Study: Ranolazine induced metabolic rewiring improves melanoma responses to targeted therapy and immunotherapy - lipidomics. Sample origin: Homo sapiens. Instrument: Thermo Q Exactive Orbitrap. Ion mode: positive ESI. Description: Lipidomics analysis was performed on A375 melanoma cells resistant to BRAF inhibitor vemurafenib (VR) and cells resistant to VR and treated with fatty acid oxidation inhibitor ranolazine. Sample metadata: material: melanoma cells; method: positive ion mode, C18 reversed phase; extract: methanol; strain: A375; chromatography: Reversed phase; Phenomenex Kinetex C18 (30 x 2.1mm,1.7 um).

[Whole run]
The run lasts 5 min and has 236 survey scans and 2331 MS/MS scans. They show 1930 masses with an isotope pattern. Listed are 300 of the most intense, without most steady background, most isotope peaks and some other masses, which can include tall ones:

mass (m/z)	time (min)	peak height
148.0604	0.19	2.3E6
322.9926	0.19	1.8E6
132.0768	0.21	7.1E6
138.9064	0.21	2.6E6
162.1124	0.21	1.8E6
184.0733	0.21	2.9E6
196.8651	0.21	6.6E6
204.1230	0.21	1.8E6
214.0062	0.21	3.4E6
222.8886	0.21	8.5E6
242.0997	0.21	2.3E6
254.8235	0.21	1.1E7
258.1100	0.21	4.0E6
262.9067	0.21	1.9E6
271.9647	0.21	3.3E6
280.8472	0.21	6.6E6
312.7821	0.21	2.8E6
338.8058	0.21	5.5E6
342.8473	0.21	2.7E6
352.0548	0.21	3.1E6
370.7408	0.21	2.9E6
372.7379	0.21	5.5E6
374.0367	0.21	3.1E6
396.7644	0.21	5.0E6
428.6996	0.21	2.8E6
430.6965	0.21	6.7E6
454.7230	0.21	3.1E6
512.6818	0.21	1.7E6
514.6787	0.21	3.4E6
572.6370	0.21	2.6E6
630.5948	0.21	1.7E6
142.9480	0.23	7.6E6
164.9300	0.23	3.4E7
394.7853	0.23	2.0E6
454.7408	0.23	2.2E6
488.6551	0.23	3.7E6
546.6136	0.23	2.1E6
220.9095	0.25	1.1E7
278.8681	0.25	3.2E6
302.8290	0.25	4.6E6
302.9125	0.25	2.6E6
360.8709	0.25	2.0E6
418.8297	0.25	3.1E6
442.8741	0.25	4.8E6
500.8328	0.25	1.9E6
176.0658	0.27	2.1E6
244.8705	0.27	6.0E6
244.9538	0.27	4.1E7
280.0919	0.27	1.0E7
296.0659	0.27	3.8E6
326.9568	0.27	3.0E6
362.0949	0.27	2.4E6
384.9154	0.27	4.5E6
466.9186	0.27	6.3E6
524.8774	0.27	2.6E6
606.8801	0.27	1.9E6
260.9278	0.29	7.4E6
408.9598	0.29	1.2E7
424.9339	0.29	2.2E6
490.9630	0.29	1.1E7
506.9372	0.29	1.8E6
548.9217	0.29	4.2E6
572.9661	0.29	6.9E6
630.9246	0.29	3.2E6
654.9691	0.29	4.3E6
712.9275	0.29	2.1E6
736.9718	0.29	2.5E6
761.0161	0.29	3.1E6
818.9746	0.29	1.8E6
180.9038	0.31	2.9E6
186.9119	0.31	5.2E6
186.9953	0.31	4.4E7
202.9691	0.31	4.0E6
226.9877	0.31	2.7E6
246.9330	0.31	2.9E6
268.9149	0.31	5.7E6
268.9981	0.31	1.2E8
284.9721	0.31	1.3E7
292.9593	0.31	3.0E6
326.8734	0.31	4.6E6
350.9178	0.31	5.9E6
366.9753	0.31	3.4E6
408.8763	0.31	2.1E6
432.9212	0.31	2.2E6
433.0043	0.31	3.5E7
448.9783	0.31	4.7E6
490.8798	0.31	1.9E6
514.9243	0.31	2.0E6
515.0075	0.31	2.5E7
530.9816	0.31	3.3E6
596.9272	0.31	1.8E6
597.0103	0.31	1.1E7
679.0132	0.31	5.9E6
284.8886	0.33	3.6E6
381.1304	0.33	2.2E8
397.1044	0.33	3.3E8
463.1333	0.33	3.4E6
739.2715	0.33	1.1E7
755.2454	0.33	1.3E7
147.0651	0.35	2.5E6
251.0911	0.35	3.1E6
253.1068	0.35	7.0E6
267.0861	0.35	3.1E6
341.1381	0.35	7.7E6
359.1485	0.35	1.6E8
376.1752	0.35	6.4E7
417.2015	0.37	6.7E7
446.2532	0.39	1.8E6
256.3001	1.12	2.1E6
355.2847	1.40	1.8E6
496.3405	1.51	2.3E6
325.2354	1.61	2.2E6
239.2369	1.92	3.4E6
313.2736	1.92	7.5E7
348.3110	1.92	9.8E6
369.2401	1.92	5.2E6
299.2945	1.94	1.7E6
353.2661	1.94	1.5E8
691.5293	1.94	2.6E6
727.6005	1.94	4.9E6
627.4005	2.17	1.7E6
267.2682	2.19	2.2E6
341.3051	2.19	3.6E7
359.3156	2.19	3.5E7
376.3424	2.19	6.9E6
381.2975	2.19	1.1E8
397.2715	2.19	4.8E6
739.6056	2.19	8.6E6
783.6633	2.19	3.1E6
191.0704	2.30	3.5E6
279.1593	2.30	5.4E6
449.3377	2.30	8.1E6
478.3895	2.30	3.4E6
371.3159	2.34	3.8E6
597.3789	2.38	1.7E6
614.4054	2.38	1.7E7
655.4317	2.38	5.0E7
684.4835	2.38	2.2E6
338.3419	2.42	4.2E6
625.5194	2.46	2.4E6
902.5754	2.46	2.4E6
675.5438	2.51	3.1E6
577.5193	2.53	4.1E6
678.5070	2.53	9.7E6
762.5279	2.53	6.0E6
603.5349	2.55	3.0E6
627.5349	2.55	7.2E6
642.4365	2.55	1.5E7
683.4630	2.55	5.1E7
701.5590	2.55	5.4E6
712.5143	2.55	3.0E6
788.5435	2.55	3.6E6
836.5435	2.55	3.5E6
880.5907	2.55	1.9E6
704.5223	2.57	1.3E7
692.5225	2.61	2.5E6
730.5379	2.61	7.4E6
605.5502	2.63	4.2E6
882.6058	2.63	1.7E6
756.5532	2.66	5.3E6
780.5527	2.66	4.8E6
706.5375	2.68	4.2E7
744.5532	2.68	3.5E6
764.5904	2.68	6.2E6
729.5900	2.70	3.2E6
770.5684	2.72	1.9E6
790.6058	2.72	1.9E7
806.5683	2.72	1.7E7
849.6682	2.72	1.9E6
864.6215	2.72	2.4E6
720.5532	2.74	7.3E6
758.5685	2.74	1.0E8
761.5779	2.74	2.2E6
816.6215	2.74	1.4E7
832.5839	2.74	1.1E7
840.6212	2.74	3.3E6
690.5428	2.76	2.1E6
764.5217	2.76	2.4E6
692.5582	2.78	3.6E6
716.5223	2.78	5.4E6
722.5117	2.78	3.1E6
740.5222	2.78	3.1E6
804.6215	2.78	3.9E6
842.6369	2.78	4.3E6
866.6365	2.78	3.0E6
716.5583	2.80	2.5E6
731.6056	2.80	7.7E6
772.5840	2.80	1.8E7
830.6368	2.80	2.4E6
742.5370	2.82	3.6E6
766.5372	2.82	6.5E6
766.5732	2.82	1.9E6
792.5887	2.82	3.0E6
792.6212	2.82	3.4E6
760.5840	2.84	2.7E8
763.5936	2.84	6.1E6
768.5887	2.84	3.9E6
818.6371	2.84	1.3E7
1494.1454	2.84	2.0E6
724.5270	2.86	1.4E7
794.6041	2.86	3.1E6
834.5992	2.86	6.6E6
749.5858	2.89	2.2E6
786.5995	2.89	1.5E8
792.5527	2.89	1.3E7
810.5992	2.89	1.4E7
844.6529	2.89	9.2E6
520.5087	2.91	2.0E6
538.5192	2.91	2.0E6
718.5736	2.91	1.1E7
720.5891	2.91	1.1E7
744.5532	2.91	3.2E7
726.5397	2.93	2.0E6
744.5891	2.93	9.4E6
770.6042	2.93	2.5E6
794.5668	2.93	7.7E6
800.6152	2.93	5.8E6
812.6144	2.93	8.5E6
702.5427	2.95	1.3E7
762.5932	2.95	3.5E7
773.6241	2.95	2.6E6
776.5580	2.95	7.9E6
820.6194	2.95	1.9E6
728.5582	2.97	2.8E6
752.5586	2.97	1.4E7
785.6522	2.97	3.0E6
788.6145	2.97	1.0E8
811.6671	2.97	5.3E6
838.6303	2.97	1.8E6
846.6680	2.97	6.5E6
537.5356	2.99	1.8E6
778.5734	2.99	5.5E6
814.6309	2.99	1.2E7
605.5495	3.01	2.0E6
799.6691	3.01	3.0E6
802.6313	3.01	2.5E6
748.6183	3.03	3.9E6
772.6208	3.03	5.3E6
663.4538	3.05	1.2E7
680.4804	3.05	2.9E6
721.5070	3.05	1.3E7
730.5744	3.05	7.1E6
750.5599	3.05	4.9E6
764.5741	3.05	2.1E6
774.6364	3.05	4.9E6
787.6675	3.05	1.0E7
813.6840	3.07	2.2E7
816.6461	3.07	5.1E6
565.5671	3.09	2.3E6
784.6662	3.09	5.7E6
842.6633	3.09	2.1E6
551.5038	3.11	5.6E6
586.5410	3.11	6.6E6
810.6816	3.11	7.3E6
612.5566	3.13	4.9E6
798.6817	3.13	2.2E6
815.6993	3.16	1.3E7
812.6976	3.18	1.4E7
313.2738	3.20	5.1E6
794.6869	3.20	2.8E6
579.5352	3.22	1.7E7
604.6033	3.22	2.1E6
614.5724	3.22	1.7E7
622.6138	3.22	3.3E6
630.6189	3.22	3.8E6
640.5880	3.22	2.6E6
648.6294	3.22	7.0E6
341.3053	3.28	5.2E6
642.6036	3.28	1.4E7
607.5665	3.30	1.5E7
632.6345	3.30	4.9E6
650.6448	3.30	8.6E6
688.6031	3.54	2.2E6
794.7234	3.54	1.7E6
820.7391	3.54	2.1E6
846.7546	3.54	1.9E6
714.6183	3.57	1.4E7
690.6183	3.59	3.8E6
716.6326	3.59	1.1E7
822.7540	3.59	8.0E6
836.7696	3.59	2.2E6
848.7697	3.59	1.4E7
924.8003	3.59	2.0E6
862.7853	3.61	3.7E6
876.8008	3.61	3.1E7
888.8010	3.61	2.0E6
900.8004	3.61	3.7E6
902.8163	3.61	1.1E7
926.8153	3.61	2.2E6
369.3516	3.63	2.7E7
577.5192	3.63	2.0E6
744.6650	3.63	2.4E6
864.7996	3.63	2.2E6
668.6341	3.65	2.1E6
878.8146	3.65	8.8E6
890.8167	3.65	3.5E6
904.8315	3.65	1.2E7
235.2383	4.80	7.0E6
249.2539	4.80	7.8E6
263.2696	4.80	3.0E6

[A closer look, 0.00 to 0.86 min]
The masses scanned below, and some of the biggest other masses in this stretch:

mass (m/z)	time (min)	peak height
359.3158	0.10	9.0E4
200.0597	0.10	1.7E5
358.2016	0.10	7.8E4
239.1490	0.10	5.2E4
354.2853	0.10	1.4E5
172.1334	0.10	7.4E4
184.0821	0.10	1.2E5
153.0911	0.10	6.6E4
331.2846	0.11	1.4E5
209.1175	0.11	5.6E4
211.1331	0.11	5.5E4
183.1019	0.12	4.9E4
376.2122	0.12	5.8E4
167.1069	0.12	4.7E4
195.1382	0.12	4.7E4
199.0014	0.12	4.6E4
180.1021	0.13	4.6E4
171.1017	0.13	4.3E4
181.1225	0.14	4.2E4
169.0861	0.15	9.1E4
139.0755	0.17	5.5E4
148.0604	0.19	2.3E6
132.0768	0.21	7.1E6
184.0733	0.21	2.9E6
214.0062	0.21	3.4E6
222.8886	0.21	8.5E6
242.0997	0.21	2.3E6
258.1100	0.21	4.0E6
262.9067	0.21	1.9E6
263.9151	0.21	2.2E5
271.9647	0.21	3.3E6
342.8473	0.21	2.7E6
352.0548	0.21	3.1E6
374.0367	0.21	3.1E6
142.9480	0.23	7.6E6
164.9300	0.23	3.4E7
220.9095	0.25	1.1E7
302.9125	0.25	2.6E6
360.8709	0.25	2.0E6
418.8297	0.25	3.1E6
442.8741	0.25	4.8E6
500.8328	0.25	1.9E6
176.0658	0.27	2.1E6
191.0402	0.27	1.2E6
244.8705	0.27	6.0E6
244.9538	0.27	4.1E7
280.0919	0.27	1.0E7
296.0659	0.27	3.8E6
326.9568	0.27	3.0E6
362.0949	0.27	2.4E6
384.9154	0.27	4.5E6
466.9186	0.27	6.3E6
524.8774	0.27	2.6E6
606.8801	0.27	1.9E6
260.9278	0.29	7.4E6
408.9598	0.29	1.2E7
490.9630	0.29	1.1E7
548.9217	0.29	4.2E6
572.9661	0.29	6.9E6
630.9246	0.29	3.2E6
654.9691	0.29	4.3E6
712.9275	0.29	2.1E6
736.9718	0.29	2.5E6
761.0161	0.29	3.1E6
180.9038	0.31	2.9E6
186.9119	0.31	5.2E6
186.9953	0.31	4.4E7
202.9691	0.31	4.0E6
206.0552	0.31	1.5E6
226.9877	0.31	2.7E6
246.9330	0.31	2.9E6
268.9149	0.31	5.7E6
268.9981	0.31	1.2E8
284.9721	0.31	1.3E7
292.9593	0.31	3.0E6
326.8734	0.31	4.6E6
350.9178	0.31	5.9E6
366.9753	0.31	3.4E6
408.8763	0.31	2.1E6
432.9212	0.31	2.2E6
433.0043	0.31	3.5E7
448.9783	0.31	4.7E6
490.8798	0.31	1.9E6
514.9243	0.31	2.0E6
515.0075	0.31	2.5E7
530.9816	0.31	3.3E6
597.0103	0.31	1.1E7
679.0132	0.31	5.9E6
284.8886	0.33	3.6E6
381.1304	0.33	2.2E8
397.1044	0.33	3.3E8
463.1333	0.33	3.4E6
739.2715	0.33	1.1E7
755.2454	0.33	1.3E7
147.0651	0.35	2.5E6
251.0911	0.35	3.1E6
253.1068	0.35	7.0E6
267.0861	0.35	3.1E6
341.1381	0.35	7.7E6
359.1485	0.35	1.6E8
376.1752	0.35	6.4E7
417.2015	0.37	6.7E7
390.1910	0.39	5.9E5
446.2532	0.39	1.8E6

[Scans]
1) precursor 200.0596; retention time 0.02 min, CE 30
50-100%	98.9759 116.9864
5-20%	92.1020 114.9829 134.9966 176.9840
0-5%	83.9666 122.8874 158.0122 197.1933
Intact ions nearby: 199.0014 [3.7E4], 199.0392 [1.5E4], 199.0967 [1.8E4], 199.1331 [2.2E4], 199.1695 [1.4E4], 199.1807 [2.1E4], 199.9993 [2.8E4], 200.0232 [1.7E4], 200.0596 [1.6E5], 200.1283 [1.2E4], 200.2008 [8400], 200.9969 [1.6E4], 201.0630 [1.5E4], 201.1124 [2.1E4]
Likely calcium adduct ion: CaC8H13N2Na+.

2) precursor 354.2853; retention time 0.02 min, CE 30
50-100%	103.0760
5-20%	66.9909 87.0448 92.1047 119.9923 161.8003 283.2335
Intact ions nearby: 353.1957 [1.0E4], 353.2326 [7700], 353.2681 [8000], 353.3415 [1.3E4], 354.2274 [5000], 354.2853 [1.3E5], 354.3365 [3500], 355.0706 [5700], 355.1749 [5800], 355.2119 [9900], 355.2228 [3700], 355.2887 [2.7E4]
Best ion formula, uncertain: C17H40NO6+. This scan alone may not settle the call.
Ranked candidates for C17H36O6 [M+NH4]+: CCCCCCOCCOCCOCCOCCOCCOC: 0.14 | other: 0.86

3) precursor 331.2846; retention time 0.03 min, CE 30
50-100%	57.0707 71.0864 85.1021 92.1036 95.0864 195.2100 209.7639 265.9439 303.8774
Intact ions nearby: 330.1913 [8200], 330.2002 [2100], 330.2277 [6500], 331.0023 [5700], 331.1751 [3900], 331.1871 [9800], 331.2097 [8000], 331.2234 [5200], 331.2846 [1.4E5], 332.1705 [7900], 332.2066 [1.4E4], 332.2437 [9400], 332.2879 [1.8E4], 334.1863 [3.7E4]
The ion is C19H39O4+.

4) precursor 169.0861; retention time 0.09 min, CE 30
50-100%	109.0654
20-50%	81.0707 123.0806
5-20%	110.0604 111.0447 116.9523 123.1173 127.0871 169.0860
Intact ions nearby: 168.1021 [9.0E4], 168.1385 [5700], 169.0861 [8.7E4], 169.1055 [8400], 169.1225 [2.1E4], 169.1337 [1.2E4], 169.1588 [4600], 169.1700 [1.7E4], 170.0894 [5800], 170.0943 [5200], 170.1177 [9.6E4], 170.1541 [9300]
C9H13O3+; most likely C9H12O3 as [M+H]+. No structure assigned.
Ranked candidates for C9H12O3 [M+H]+: 3-methyl-2-(3-oxobutyl)-2H-furan-5-one, CC(=O)CCC1OC(=O)C=C1C: 0.40 | 3,5-dimethyl-5-(2-oxopropyl)furan-2-one, CC(=O)CC1(C)C=C(C)C(=O)O1: 0.10 | CC(=O)CCC1=C(C)COC1=O (in silico): 0.05 | other: 0.45

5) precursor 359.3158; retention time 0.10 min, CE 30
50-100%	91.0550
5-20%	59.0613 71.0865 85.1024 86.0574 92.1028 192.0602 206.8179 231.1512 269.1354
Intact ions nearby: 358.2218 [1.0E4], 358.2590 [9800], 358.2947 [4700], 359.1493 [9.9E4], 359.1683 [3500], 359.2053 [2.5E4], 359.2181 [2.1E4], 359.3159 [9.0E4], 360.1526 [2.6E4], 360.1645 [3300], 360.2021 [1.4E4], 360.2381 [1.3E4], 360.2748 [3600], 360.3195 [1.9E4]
Best ion formula, uncertain: C21H43O4+. The spectrum may be mixed.

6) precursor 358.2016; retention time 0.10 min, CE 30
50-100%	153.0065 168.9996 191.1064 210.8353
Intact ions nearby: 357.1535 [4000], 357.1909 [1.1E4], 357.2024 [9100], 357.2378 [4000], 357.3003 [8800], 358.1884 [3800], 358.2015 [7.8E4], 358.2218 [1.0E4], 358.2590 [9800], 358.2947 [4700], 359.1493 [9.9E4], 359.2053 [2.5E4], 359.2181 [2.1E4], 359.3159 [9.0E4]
Best ion formula, uncertain: C21H28NO4+.

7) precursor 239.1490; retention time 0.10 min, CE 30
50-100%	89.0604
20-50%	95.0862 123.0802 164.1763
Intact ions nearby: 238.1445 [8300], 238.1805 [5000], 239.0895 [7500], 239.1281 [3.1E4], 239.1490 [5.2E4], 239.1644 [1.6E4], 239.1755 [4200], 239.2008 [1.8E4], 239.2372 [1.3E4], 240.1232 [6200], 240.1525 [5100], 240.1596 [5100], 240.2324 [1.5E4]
Tentatively pentaethylene glycol, OCCOCCOCCOCCOCCO (C10H22O6, [M+H]+). The spectrum may be mixed.
Ranked candidates for C10H22O6 [M+H]+: pentaethylene glycol, OCCOCCOCCOCCOCCO: 0.51 | other: 0.49

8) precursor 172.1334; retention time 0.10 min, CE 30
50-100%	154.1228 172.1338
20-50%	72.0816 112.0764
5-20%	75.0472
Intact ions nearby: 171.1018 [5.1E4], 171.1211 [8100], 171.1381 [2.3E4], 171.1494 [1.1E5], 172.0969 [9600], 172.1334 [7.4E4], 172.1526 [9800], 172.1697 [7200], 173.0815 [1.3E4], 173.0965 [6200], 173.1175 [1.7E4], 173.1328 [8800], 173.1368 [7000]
C9H18NO2+; most likely C9H17NO2 as [M+H]+. No structure assigned.

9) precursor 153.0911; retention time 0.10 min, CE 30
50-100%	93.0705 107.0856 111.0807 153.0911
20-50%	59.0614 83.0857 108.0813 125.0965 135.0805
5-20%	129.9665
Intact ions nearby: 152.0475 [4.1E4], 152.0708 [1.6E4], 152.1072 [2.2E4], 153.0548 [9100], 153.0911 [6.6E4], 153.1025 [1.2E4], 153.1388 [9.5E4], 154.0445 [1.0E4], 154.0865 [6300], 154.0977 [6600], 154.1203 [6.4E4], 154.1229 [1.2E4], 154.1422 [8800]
Peaks explained: 135.0805 C9H11O+, 111.0807 C7H11O+, 107.0856 C8H11+, 93.0705 C7H9+. The ion is C9H13O2+.

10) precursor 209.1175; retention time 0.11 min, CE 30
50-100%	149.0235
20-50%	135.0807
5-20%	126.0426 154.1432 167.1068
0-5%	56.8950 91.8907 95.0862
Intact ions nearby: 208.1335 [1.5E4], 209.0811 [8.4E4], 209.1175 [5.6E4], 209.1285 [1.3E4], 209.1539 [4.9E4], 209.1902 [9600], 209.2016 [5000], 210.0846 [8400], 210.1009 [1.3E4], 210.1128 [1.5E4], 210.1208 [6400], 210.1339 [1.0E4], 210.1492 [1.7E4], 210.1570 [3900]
The ion is C12H17O3+. Possibly formed in the source. Much of the strong signal is not assigned to this ion. The spectrum may be mixed.

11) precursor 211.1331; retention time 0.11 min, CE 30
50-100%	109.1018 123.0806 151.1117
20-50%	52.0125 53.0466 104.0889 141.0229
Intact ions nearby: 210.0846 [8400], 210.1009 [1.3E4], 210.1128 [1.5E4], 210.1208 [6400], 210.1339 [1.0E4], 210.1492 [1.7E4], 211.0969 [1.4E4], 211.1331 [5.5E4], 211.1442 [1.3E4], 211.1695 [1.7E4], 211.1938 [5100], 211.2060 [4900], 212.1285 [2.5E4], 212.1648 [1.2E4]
Peaks explained: 151.1117 C10H15O+, 123.0806 C8H11O+, 109.1018 C8H13+. Best ion formula, uncertain: C12H19O3+. The spectrum may be mixed.
Ranked candidates for C12H18O3 [M+H]+: (2,6,6-trimethyl-5-oxocyclohexen-1-yl)methyl acetate, CC(=O)OCC1=C(C)CCC(=O)C1(C)C: 0.27 | (1,7,7-trimethyl-5-oxo-2-bicyclo[2.2.1]heptanyl) acetate, CC(=O)OC1CC2C(=O)CC1(C)C2(C)C: 0.05 | other: 0.68

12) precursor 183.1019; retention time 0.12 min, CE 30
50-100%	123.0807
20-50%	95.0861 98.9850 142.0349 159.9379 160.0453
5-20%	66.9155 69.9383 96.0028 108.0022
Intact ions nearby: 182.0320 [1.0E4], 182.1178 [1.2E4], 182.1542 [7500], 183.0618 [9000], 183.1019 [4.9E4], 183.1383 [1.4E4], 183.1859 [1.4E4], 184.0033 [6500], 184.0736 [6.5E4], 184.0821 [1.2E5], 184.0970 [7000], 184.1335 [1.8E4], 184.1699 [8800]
The ion is C10H15O3+. This scan alone may not settle the call. The spectrum may be mixed.

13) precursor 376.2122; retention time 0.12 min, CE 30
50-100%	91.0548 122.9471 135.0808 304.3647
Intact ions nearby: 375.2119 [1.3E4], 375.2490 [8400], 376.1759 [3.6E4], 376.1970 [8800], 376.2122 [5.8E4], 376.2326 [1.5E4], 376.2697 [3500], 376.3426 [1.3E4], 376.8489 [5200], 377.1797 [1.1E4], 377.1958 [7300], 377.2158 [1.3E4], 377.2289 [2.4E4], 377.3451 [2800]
Peaks explained: 135.0808 C9H11O+, 91.0548 C7H7+. Best ion formula, uncertain: C21H30NO5+. The spectrum may be mixed.

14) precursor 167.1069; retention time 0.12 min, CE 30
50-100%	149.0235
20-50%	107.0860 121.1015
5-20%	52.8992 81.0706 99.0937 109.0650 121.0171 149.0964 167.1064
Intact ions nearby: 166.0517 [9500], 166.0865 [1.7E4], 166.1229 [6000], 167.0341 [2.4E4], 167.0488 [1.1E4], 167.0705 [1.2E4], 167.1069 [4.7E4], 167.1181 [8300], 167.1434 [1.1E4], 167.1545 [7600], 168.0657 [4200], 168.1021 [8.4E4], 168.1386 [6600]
Peaks explained: 149.0964 C10H13O+, 121.1015 C9H13+, 109.0650 C7H9O+, 107.0860 C8H11+, 81.0706 C6H9+. The ion is C10H15O2+. The spectrum may be mixed.

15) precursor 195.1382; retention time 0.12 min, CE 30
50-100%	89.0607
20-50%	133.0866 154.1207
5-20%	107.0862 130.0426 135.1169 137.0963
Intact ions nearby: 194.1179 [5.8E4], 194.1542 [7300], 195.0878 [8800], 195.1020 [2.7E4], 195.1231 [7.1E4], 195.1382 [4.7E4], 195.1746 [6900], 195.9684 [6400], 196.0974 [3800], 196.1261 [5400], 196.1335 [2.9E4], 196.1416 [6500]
C12H19O2+; most likely C12H18O2 as [M+H]+. No structure assigned.

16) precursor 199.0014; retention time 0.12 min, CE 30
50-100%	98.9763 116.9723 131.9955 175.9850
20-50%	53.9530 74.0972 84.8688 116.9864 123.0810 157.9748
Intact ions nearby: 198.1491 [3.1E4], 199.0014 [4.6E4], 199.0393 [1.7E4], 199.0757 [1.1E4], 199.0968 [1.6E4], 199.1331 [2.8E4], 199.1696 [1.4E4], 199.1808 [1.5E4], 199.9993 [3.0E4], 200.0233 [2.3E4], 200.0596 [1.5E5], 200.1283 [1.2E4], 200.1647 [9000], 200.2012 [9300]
Reads as inorganic or metal-containing ion. The spectrum may be mixed.

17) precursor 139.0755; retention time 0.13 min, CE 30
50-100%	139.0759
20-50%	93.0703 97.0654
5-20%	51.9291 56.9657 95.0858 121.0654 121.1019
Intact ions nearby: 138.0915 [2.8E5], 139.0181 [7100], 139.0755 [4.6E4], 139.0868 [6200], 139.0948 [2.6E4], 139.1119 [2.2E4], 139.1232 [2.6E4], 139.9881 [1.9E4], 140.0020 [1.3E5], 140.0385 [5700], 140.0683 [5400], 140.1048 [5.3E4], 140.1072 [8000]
Fragment formulas: 121.0654 C8H9O+, 97.0654 C6H9O+, 95.0858 C7H11+, 93.0703 C7H9+. The ion is C8H11O2+.
Ranked candidates for C8H10O2 [M+H]+: 2-Acetyl-3,5-dimethylfuran, CC(=O)c1oc(C)cc1C: 0.05 | 3-Acetyl-2,5-dimethylfuran, CC(=O)c1cc(C)oc1C: 0.05 | 1-(4,5-dimethylfuran-2-yl)ethanone, CC(=O)c1cc(C)c(C)o1: 0.04 | [(E)-hex-2-en-4-ynyl] acetate, CC#CC=CCOC(C)=O: 0.03 | other: 0.83

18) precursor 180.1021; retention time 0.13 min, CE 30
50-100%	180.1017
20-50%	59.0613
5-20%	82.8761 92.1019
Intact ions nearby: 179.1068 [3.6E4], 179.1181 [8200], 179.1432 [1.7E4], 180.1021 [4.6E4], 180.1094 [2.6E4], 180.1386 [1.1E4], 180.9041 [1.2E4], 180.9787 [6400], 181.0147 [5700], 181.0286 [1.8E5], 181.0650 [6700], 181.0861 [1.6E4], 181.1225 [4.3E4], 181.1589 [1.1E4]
Best ion formula, uncertain: C10H14NO2+.

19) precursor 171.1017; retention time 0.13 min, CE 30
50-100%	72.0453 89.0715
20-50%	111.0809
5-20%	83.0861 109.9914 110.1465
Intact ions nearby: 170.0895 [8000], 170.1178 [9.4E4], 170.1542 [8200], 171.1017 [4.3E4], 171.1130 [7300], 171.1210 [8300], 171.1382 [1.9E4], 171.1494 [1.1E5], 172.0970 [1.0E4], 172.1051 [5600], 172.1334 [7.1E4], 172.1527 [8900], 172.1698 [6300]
The ion is C9H15O3+. This scan alone may not settle the call. The spectrum may be mixed.

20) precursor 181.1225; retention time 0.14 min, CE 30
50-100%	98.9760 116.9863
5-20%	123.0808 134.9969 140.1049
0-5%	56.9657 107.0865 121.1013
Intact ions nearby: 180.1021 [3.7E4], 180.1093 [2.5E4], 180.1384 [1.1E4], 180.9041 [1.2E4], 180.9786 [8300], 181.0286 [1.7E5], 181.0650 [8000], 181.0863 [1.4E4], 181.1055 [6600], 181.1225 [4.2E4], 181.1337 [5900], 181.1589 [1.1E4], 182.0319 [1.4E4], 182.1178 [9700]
The ion is C11H17O2+. This ion alone may not settle the call. Much of the strong signal is not assigned to this ion. The spectrum may be mixed.

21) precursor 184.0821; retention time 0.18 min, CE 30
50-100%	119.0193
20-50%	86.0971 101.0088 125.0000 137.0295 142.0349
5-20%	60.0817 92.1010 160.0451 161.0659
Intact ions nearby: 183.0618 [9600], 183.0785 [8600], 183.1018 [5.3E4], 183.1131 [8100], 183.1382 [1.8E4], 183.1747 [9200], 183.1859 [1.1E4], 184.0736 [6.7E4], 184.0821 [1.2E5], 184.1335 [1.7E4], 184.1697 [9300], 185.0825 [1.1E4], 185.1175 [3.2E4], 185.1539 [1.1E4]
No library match. Formula: undetermined. Mass differences fit C3H6 to 142.0349.

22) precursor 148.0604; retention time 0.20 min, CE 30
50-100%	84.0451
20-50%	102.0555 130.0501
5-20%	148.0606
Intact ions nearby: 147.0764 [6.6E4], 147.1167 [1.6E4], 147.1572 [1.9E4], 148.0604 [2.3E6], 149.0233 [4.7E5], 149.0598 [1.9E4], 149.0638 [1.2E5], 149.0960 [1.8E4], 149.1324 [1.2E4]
C5H9NO4, seen as [M+H]+. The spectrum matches glutamic acid, NC(CCC(=O)O)C(=O)O (MSI level 2). Stereochemistry is not determined.

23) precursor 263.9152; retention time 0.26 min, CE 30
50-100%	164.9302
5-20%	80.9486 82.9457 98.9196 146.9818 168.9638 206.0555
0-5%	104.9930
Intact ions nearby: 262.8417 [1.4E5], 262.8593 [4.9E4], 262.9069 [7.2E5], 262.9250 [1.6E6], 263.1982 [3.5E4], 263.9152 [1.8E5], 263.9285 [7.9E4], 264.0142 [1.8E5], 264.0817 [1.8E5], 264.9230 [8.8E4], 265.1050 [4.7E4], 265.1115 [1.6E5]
Reads as inorganic or metal-containing ion. The spectrum may be mixed.

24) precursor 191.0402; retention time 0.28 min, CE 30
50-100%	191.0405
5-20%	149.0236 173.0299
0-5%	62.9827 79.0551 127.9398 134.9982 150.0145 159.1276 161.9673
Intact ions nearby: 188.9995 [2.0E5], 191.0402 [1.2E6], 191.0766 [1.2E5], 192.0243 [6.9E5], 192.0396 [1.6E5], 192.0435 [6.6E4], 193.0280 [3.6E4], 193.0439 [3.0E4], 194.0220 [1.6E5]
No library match. Formula: undetermined. Mass differences fit H2O to 173.0299.

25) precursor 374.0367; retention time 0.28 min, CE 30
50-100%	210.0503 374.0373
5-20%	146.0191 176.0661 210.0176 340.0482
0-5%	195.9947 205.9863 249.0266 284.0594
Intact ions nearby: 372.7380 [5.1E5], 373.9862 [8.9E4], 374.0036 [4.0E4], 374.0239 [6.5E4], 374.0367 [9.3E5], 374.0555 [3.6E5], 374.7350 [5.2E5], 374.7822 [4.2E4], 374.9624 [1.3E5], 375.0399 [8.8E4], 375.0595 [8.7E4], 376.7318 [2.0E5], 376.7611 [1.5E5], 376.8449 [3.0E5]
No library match. Formula: undetermined.

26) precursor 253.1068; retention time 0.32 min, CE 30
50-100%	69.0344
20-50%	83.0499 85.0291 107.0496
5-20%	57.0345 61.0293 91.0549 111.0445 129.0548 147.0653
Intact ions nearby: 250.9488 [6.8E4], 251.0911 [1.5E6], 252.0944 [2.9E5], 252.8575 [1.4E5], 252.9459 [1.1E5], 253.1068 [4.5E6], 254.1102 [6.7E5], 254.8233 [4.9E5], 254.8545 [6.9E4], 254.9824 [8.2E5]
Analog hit: 4,6-O-Benzylidene-D-glucopyranose | OC1OC2COC(c3ccccc3)OC2C(O)C1O | [M+H-H2O]+ | delta +2.0157 | +H2. Ion formula C13H17O5+. The formula is firmer than the structure.

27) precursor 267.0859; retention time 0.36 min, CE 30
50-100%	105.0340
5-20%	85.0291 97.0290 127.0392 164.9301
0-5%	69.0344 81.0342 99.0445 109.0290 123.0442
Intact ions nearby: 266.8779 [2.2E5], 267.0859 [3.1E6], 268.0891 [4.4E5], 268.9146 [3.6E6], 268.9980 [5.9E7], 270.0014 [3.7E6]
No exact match. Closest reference: 4,6-O-Benzylidene-D-glucopyranose, OC1OC2COC(c3ccccc3)OC2C(O)C1O ([M+H]+ 269.1020), shifted by -2.0157 (-H2). That gives C13H14O6 ([M+H]+). The formula is firmer than the structure.

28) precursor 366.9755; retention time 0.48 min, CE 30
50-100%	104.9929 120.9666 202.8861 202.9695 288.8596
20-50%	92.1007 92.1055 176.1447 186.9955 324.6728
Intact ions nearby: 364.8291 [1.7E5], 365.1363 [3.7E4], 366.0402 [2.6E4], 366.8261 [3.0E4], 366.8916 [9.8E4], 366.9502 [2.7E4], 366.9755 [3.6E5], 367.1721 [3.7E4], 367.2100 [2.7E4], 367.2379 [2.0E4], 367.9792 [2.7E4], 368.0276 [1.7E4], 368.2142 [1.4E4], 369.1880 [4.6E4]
Reads as inorganic or metal-containing ion.

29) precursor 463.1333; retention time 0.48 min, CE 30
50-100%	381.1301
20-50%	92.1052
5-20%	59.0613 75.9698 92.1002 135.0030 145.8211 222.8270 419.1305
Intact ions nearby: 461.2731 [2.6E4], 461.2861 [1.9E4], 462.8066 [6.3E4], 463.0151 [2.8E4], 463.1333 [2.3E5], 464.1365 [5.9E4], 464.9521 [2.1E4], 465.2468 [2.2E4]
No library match. Ranked ion formulas (unconfirmed): C23H20FN6O2S+, score 0.17. Low-mass fragments fit 59.0613 C2H7N2+.

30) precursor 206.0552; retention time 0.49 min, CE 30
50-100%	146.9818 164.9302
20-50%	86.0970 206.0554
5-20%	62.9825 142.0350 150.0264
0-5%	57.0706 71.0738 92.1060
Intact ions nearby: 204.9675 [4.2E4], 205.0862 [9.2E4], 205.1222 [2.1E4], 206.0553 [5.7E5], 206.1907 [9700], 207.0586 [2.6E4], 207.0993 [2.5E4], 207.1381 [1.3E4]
Tentatively Phosphocholine, C[N+](C)(C)CCOP(=O)([O-])O (C5H14NO4P, [M+Na]+).
Ranked candidates for C5H14NO4P [M+Na]+: Phosphocholine, C[N+](C)(C)CCOP(=O)([O-])O: 0.67 | other: 0.33

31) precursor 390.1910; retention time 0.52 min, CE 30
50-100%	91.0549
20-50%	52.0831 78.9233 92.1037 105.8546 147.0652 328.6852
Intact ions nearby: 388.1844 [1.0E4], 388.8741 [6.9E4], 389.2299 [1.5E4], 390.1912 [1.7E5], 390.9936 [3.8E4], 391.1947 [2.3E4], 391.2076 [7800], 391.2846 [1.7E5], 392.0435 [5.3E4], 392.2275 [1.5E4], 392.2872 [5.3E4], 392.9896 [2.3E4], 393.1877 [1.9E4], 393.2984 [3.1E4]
Peaks explained: 147.0652 C6H11O4+, 91.0549 C7H7+. Best ion formula, uncertain: C21H28NO6+. Much of the strong signal is not assigned to this ion.

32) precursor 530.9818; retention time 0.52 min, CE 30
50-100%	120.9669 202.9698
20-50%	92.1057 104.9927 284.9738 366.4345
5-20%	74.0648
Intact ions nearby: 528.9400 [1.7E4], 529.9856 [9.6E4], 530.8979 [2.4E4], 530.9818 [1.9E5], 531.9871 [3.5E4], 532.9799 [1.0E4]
Reads as inorganic or metal-containing ion.

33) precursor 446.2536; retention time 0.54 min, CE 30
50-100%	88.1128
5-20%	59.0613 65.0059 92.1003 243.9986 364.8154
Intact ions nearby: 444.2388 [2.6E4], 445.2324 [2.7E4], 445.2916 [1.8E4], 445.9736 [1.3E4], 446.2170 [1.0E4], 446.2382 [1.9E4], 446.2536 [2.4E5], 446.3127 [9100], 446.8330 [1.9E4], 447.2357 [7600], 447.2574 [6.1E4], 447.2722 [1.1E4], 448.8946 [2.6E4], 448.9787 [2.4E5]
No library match. Formula: undetermined. Low-mass fragments fit 88.1128 C5H14N+, 59.0613 C2H7N2+.

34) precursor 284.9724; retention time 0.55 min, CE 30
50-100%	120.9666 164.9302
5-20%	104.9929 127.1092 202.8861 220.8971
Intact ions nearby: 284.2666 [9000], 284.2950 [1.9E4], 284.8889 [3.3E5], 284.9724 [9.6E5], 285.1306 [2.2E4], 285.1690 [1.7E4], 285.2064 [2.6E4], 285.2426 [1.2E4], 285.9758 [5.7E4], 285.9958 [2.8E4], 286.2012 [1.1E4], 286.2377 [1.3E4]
Reads as inorganic or metal-containing ion.

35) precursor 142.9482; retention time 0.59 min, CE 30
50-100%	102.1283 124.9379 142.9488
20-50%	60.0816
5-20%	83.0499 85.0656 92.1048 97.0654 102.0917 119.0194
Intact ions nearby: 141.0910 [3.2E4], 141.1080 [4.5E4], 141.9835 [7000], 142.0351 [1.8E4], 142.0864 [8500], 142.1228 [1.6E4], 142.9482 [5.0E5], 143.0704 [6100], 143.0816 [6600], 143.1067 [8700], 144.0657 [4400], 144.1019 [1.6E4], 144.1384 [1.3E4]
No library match. Formula: undetermined. Mass differences fit H2O to 124.9379.

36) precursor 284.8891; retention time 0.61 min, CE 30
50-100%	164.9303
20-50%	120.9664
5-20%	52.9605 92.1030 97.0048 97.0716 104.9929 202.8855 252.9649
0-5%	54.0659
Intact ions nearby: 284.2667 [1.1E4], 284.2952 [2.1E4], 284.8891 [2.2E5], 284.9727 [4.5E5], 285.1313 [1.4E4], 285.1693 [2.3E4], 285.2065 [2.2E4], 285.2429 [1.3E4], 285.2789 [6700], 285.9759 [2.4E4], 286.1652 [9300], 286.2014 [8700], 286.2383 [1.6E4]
Reads as inorganic or metal-containing ion. The spectrum may be mixed.

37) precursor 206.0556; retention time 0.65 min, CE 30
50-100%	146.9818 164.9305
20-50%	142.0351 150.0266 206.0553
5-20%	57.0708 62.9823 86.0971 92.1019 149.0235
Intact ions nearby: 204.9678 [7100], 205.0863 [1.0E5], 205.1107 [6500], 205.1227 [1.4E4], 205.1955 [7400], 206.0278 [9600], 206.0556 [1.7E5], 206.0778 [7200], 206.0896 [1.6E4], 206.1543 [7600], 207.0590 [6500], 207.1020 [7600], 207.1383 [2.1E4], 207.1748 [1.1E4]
The ion is C5H14NNaO4P+. This scan alone may not settle the call.

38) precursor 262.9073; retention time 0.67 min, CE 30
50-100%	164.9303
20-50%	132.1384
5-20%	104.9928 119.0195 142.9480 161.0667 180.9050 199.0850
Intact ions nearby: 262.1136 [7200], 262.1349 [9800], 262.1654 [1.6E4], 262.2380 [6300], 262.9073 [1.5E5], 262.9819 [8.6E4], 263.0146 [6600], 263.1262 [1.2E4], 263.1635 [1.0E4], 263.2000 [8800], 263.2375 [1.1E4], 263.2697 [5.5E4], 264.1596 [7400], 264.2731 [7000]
Reads as inorganic or metal-containing ion. The spectrum may be mixed.

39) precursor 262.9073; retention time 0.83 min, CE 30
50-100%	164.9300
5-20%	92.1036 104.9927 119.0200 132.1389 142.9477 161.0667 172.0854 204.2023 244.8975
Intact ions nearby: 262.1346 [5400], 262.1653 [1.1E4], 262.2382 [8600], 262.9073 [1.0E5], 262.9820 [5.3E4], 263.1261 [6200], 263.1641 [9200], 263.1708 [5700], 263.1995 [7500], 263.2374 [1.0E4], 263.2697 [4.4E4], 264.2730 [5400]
Reads as inorganic or metal-containing ion. This scan alone may not settle the call. The spectrum may be mixed.

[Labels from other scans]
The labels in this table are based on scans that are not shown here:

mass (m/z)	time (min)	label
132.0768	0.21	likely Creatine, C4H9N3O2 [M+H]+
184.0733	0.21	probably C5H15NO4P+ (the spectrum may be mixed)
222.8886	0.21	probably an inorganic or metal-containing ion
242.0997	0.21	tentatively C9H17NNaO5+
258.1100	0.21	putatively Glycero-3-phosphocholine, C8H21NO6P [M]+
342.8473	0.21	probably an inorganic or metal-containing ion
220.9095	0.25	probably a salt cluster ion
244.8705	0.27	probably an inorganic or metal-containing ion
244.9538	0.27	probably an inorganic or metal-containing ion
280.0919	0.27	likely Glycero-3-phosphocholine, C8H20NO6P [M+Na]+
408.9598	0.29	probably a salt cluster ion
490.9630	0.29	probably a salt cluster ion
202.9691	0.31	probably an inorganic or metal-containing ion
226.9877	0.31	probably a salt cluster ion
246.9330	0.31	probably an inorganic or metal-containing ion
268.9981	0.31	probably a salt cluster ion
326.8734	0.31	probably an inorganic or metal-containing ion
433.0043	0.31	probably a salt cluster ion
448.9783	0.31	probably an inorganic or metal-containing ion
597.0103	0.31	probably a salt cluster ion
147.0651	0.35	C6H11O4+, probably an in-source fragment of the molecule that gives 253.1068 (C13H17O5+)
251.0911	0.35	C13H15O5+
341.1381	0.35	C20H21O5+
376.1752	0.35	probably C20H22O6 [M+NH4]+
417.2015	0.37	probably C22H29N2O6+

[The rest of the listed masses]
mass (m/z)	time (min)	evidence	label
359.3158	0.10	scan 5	tentatively C21H43O4+ (the spectrum may be mixed)
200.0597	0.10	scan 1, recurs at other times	probably a calcium adduct ion (perhaps background, or a peak's tail)
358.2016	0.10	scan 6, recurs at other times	tentatively C21H28NO4+ (perhaps background, or a peak's tail)
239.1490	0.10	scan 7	tentatively pentaethylene glycol, C10H22O6 [M+H]+ (the spectrum may be mixed), usually a lab contaminant
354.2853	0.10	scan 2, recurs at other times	tentatively C17H40NO6+ (perhaps background, or a peak's tail)
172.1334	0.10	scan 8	probably C9H17NO2 [M+H]+
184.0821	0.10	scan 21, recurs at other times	unknown (perhaps background, or a peak's tail)
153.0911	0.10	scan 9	C9H13O2+
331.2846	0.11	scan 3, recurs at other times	probably C19H39O4+ (perhaps background, or a peak's tail)
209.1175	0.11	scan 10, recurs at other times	probably C12H17O3+ (the spectrum may be mixed) (perhaps background, or a peak's tail)
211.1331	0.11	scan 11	tentatively C12H19O3+ (the spectrum may be mixed)
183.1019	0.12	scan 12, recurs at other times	probably C10H15O3+ (the spectrum may be mixed) (perhaps background, or a peak's tail)
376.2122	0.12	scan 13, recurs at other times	tentatively C21H30NO5+ (the spectrum may be mixed) (perhaps background, or a peak's tail)
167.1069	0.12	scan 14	probably C10H15O2+ (the spectrum may be mixed)
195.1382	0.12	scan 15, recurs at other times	probably C12H18O2 [M+H]+ (perhaps background, or a peak's tail)
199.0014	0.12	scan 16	probably an inorganic or metal-containing ion
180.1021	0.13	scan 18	tentatively C10H14NO2+
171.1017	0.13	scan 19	probably C9H15O3+ (the spectrum may be mixed)
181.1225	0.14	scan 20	probably C11H17O2+ (the spectrum may be mixed)
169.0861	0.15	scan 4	probably C9H12O3 [M+H]+
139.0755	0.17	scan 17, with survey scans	probably an isotope peak of 137.0710, and not the ion that its scan alone suggests
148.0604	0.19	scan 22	putatively glutamic acid, C5H9NO4 [M+H]+
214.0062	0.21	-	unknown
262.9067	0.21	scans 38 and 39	probably an inorganic or metal-containing ion
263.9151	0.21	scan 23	probably an inorganic or metal-containing ion
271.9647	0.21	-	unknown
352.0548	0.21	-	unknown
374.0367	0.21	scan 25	unknown
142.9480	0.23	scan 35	unknown
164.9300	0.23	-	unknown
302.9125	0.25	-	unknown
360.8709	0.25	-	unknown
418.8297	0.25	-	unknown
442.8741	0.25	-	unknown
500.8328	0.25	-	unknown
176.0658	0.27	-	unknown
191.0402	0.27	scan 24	unknown
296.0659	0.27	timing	probably [M+K]+ of the molecule that gives 280.0919 (likely Glycero-3-phosphocholine)
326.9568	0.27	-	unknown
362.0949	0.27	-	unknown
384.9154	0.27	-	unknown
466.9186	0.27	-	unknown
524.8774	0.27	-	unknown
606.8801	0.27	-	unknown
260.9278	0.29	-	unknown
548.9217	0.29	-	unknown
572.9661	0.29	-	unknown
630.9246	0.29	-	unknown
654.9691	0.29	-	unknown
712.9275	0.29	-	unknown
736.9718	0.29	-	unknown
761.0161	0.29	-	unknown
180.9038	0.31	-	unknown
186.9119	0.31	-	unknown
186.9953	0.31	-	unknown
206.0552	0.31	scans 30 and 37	tentatively Phosphocholine, C5H14NO4P [M+Na]+
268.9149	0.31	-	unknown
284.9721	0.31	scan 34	probably an inorganic or metal-containing ion
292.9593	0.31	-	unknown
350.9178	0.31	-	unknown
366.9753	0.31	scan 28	probably an inorganic or metal-containing ion
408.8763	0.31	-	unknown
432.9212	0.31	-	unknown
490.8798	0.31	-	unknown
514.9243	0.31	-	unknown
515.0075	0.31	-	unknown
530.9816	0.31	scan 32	probably an inorganic or metal-containing ion
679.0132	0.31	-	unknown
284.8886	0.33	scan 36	probably an inorganic or metal-containing ion
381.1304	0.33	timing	probably [M+Na]+ of the molecule that gives 376.1752 (C20H22O6)
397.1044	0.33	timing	probably [M+K]+ of the molecule that gives 376.1752 (C20H22O6)
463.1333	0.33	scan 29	unknown
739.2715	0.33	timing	probably [2M+Na]+ of the molecule that gives 376.1752 (C20H22O6)
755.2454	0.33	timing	probably [2M+K]+ of the molecule that gives 376.1752 (C20H22O6)
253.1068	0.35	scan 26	C13H17O5+
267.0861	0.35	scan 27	probably C13H14O6 [M+H]+
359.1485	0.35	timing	probably [M+H]+ of the molecule that gives 376.1752 (C20H22O6)
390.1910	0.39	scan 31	tentatively C21H28NO6+ (the spectrum may be mixed)
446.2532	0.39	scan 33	unknown

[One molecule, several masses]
- At 0.27 min, 2 masses probably come from one molecule, likely Glycero-3-phosphocholine (C8H20NO6P): 280.0919 [M+Na]+ and 296.0659 [M+K]+.
- At 0.35 min, 6 masses probably come from one molecule, C20H22O6: 376.1752 [M+NH4]+, 359.1485 [M+H]+, 381.1304 [M+Na]+, 397.1044 [M+K]+, 739.2715 [2M+Na]+ and 755.2454 [2M+K]+.